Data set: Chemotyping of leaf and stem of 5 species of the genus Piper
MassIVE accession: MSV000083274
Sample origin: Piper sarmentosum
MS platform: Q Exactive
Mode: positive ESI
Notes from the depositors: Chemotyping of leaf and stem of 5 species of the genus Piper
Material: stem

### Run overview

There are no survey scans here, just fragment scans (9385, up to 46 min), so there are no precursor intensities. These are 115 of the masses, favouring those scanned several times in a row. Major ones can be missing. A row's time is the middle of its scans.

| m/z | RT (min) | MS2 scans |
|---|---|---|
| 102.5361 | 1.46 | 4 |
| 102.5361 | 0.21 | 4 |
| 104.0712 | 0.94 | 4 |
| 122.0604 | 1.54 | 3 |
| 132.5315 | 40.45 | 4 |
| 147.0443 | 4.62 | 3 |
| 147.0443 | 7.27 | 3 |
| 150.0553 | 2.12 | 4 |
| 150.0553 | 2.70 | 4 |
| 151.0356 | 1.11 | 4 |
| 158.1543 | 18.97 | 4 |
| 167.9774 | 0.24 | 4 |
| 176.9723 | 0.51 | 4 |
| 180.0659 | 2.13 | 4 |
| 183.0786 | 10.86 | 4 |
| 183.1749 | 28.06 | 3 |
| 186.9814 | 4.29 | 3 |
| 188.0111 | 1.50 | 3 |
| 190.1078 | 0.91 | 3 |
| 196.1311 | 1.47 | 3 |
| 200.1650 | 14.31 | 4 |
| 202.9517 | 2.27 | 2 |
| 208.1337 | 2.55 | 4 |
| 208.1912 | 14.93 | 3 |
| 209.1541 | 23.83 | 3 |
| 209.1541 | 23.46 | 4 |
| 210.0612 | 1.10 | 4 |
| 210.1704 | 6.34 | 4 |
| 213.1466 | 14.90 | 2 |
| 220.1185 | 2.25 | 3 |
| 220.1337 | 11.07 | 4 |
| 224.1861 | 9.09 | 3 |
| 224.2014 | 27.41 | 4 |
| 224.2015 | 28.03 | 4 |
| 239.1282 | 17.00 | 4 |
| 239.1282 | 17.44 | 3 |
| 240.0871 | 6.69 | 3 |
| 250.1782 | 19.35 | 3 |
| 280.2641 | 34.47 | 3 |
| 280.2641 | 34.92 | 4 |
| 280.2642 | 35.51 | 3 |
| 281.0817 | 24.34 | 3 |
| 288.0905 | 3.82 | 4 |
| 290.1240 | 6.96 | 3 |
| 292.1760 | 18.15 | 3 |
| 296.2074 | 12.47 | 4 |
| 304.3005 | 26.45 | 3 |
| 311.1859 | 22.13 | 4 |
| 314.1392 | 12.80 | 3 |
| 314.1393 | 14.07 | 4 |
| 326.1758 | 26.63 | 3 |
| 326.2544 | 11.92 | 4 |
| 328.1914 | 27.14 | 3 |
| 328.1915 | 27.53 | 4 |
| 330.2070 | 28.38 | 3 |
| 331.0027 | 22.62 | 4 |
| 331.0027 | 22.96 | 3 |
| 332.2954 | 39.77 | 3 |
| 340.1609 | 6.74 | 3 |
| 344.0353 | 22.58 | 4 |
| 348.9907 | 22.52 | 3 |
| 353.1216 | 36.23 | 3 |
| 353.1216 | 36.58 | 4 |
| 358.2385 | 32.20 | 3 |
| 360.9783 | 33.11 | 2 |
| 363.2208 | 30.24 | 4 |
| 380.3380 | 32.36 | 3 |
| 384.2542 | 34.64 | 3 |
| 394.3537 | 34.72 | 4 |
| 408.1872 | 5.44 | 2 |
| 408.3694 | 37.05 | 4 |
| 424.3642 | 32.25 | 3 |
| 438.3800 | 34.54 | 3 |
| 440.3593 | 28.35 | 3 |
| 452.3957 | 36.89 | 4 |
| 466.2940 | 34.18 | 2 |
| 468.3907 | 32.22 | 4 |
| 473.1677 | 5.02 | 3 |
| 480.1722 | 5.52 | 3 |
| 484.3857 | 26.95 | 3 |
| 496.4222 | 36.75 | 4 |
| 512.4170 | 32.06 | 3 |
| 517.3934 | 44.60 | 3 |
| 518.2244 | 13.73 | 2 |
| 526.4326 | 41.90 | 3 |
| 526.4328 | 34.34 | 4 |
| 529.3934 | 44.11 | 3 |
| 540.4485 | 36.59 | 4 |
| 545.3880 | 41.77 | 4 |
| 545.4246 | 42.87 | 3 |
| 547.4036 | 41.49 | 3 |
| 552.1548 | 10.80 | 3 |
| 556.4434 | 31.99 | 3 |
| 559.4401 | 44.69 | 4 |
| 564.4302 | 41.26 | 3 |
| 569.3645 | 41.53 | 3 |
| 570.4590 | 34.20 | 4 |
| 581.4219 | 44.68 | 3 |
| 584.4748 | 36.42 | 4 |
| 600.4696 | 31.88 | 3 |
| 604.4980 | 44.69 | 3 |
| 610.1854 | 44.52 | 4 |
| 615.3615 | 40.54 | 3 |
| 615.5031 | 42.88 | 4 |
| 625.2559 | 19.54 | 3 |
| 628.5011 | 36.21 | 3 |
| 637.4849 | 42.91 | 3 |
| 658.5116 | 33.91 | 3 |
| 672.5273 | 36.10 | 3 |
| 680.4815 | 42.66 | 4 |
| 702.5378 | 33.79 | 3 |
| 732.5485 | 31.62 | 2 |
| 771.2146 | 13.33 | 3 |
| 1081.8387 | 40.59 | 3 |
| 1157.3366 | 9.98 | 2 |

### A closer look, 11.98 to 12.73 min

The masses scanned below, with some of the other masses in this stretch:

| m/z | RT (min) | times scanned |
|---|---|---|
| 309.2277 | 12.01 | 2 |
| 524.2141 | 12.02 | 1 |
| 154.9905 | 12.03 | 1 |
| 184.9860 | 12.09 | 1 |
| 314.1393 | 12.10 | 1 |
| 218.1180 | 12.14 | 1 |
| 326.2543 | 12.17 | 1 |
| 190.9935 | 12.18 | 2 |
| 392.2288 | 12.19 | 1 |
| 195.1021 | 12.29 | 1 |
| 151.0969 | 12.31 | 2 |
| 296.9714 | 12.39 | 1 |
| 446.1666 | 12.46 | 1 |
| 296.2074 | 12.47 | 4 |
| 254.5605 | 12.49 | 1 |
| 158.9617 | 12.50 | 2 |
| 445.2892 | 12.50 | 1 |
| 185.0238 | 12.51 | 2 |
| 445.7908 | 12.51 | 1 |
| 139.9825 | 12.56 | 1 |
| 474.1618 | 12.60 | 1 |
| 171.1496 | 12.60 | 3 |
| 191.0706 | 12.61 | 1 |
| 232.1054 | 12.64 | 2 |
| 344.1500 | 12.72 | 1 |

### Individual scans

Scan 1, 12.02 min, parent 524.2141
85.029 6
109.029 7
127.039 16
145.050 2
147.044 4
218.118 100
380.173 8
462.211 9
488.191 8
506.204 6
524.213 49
Small ions: 127.039 C6H7O3+, 109.029 C6H5O2+, 85.029 C4H5O2+. No formula scored well. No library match.

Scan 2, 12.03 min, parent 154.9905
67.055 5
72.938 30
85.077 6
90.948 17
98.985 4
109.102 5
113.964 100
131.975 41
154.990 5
Likely inorganic or metal-containing ion. Confidence 0.80.

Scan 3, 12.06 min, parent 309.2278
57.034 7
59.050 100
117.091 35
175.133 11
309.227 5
Fragment formulas: 175.133 C9H19O3+, 117.091 C6H13O2+, 59.050 C3H7O+, 57.034 C3H5O+. Composition C15H33O6+; not identified further. Confidence 1.00. Likely class: Organooxygen compounds.

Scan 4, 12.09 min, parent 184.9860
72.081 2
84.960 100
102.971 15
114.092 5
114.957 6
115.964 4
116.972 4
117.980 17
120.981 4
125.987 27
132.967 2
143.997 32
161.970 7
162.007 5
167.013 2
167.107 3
Likely inorganic or metal-containing ion. Confidence 0.80.

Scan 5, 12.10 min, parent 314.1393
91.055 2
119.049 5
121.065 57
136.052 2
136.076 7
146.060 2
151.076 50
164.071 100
Fragment formulas: 164.071 C9H10NO2+, 151.076 C9H11O2+, 121.065 C8H9O+. Composition C18H20NO4+; not identified further. Confidence 1.00.

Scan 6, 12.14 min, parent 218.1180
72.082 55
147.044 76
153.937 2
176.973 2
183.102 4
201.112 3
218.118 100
Fragments: 147.044 C9H7O2+, 72.082 C4H10N+. Ion C13H16NO2+, likely [M+H]+ of C13H15NO2; structure open. Confidence 0.98. Likely class: Cinnamic acids and derivatives.
Structure candidates for C13H15NO2 [M+H]+, most likely first:
3-(4-hydroxyphenyl)-1-pyrrolidin-1-ylprop-2-en-1-one, O=C(C=Cc1ccc(O)cc1)N1CCCC1, p=0.12
something else, p=0.88

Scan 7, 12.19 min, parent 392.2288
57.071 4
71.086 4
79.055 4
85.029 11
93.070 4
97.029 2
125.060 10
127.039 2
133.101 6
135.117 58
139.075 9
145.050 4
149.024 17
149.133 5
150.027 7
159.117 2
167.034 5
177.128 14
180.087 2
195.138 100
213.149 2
Fragment formulas: 195.138 C12H19O2+, 135.117 C10H15+. [M+NH4]+ of 2-[2-[(Z)-pent-2-enyl]-3-[3,4,5-trihydroxy-6-(hydroxymethyl)oxan-2-yl]oxycyclopentyl]acetic acid (C18H30O8); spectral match. CCC=CCC1C(CC(=O)O)CCC1OC1OC(CO)C(O)C(O)C1O A positional isomer or stereoisomer could give the same spectrum.

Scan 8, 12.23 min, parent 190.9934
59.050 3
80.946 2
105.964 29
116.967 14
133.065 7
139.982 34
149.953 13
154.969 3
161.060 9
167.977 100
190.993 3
Likely inorganic or metal-containing ion. Confidence 0.80.

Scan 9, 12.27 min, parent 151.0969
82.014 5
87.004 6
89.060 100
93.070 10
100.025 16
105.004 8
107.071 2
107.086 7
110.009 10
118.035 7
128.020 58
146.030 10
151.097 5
Likely Triethylene glycol, OCCOCCOCCO (C6H14O4, [M+H]+). Confidence 0.80.
Structure candidates for C6H14O4 [M+H]+, most likely first:
Triethylene glycol, OCCOCCOCCO, p=0.80
something else, p=0.20

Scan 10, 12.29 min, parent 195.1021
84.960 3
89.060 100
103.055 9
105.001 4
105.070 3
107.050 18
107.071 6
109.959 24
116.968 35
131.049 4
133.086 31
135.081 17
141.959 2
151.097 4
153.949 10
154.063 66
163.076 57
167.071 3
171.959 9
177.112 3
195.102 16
Losses from the precursor: CH4O to 163.076, C2H4O2 to 135.081. Fragments: 163.076 C10H11O2+, 135.081 C9H11O+, 107.050 C7H7O+, 103.055 C8H7+. [M+H]+ of C11H14O3; a weak lead is Methoxyeugenol, C=CCc1cc(OC)c(O)c(OC)c1 or something close to it. Confidence 0.61. Likely class: Phenols.
Structure candidates for C11H14O3 [M+H]+, most likely first:
Methoxyeugenol, C=CCc1cc(OC)c(O)c(OC)c1, p=0.19
2,5-Dimethoxy-4-(2-propenyl)phenol, C=CCc1cc(OC)c(O)cc1OC, p=0.11
C=CCc1cc(O)c(OC)c(OC)c1, p=0.05
something else, p=0.65

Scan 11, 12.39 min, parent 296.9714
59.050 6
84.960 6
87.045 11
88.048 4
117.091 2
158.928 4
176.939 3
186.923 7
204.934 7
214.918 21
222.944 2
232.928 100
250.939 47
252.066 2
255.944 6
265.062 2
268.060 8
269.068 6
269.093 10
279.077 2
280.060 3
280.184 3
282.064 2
Likely inorganic or metal-containing ion. Confidence 0.80.

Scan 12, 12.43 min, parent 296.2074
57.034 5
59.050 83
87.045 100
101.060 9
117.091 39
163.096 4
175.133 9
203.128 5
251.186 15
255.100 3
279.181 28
Fragments: 117.091 C6H13O2+, 87.045 C4H7O2+, 59.050 C3H7O+. Ion C13H30NO6+, likely [M+NH4]+ of C13H26O6; structure open. Confidence 1.00.
Structure candidates for C13H26O6 [M+NH4]+, most likely first:
CC(O)COC(C)COC(C)COC(C)COC=O (in silico), p=0.09
O=COCCCOCCCOCCCOCCCO (in silico), p=0.03
CC(COC(C)COC(C)COC(C)CO)OC=O (in silico), p=0.03
something else, p=0.85

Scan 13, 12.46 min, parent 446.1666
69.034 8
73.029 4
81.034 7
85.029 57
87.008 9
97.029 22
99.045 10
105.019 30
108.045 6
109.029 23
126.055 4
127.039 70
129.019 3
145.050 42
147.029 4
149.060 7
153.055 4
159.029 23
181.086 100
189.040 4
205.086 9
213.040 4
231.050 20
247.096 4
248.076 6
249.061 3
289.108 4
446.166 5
Fragments: 181.086 C10H13O3+, 145.050 C6H9O4+, 127.039 C6H7O3+, 85.029 C4H5O2+. Ion C19H28NO11+, likely [M+NH4]+ of C19H24O11; structure open. Confidence 1.00. Likely class: Organooxygen compounds.
Structure candidates for C19H24O11 [M+NH4]+, most likely first:
C=CCc1cc(OC)c(O)c(OC2OC(COC(=O)CC(=O)O)C(O)C(O)C2O)c1 (in silico), p=0.11
something else, p=0.89

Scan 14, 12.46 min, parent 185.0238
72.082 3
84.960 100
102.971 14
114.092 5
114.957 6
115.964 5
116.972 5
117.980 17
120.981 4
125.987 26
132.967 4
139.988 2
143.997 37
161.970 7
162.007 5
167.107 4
Likely inorganic or metal-containing ion. Confidence 0.80.

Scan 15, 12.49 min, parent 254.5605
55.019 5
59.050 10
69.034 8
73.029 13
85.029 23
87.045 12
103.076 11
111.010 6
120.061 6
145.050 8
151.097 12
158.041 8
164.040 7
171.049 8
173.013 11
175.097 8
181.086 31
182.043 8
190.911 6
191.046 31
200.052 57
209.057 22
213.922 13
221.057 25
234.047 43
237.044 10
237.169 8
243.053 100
No formula scored well. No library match.

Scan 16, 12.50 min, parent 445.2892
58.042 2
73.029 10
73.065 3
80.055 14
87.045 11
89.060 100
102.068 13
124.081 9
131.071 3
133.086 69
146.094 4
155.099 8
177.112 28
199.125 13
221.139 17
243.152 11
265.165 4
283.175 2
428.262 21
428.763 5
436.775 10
Losses from the precursor: NH3 to 428.262. Small ions: 133.086 C6H13O3+, 89.060 C4H9O2+. Formula candidates: C20H42N2NaO7+ 0.11. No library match.

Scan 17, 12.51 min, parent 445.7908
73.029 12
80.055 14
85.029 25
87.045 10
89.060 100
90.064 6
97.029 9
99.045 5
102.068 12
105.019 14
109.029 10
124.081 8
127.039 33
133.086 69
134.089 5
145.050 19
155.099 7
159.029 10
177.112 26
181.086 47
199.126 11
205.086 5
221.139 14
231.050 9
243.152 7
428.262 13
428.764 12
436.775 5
Losses from the precursor: NH3 to 428.764. Small ions: 145.050 C6H9O4+, 133.086 C6H13O3+, 127.039 C6H7O3+, 89.060 C4H9O2+, 85.029 C4H5O2+. No formula scored well. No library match.

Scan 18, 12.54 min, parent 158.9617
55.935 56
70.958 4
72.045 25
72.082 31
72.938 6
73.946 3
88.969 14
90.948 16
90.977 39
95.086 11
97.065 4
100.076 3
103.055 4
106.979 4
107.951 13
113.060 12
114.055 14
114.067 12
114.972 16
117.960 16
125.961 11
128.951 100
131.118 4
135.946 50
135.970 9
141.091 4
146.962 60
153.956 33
Likely salt cluster ion. A better scan would help confirm this. Confidence 0.78.

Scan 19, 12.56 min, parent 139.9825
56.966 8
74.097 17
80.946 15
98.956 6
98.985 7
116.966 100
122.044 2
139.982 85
Likely inorganic or metal-containing ion. Confidence 0.80.

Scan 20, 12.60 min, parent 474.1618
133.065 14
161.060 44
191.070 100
Ion C20H28NO12+, likely [M+NH4]+ of C20H24O12; structure open. A better scan would help confirm this. Confidence 0.85.

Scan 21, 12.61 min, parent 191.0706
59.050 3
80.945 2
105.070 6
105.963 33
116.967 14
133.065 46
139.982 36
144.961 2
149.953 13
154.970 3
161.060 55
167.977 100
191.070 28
Losses from the precursor: CH2O to 161.060. Tentative composition C11H11O3+. This spectrum alone may not be enough to confirm it. Some main peaks are unassigned, so the spectrum may be mixed.

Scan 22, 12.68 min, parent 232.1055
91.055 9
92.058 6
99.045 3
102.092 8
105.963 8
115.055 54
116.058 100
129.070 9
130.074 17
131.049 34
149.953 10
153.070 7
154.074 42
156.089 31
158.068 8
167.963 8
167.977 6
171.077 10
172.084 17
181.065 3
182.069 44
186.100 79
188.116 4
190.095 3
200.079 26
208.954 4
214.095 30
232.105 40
Losses from the precursor: H2O to 214.095, CH4O to 200.079, CH2O2 to 186.100, C2H4O2 to 172.084. Composition C14H15O3+; not identified further. What was isolated is the M+1 isotope of that ion.

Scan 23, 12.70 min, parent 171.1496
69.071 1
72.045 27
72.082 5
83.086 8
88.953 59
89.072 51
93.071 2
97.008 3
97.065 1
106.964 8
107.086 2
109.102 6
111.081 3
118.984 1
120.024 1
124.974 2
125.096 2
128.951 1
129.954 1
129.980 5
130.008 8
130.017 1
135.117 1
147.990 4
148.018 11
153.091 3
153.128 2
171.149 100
Fragment formulas: 89.072 C3H9N2O+, 83.086 C6H11+, 72.045 C3H6NO+. Composition C9H19N2O+; not identified further. Confidence 0.95.

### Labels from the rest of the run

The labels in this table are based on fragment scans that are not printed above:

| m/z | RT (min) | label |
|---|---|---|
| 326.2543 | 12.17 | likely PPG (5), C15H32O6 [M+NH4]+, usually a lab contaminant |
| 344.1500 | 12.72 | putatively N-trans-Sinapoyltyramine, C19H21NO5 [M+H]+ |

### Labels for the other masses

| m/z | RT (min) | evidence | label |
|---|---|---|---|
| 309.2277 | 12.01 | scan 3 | C15H33O6+ |
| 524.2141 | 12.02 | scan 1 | unassigned |
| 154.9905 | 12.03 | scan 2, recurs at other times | probably an inorganic or metal-containing ion (perhaps background, or a peak's tail) |
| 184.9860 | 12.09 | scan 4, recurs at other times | probably an inorganic or metal-containing ion (perhaps background, or a peak's tail) |
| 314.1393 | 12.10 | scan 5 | C18H20NO4+ |
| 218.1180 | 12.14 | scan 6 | probably C13H15NO2 [M+H]+ |
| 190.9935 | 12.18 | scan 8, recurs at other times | probably an inorganic or metal-containing ion (perhaps background, or a peak's tail) |
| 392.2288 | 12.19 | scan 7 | putatively 2-[2-[(Z)-pent-2-enyl]-3-[3,4,5-trihydroxy-6-(hydroxymethyl)oxan-2-yl]oxycyclopentyl]acetic acid or an isomer, C18H30O8 [M+NH4]+ |
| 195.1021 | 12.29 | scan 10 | tentatively Methoxyeugenol or an isomer, C11H14O3 [M+H]+ |
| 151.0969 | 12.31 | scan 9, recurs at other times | likely Triethylene glycol, C6H14O4 [M+H]+, usually a lab contaminant (perhaps background, or a peak's tail) |
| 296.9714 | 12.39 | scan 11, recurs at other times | probably an inorganic or metal-containing ion (perhaps background, or a peak's tail) |
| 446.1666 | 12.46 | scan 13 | probably C19H24O11 [M+NH4]+ |
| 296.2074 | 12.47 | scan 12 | probably C13H26O6 [M+NH4]+ |
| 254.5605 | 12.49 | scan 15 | unassigned |
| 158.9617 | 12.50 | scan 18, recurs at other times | probably a salt cluster ion (perhaps background, or a peak's tail) |
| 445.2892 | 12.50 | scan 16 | unassigned |
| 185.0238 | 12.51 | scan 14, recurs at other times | probably an inorganic or metal-containing ion (perhaps background, or a peak's tail) |
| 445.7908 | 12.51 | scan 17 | unassigned |
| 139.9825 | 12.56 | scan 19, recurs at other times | probably an inorganic or metal-containing ion (perhaps background, or a peak's tail) |
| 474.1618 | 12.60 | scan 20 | probably C20H24O12 [M+NH4]+ |
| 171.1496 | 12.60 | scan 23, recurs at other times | C9H19N2O+ (perhaps background, or a peak's tail) |
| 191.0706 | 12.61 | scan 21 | tentatively C11H11O3+ (the spectrum may be mixed) |
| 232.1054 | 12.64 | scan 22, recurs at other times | perhaps an isotope peak of C14H15O3+ (perhaps background, or a peak's tail) |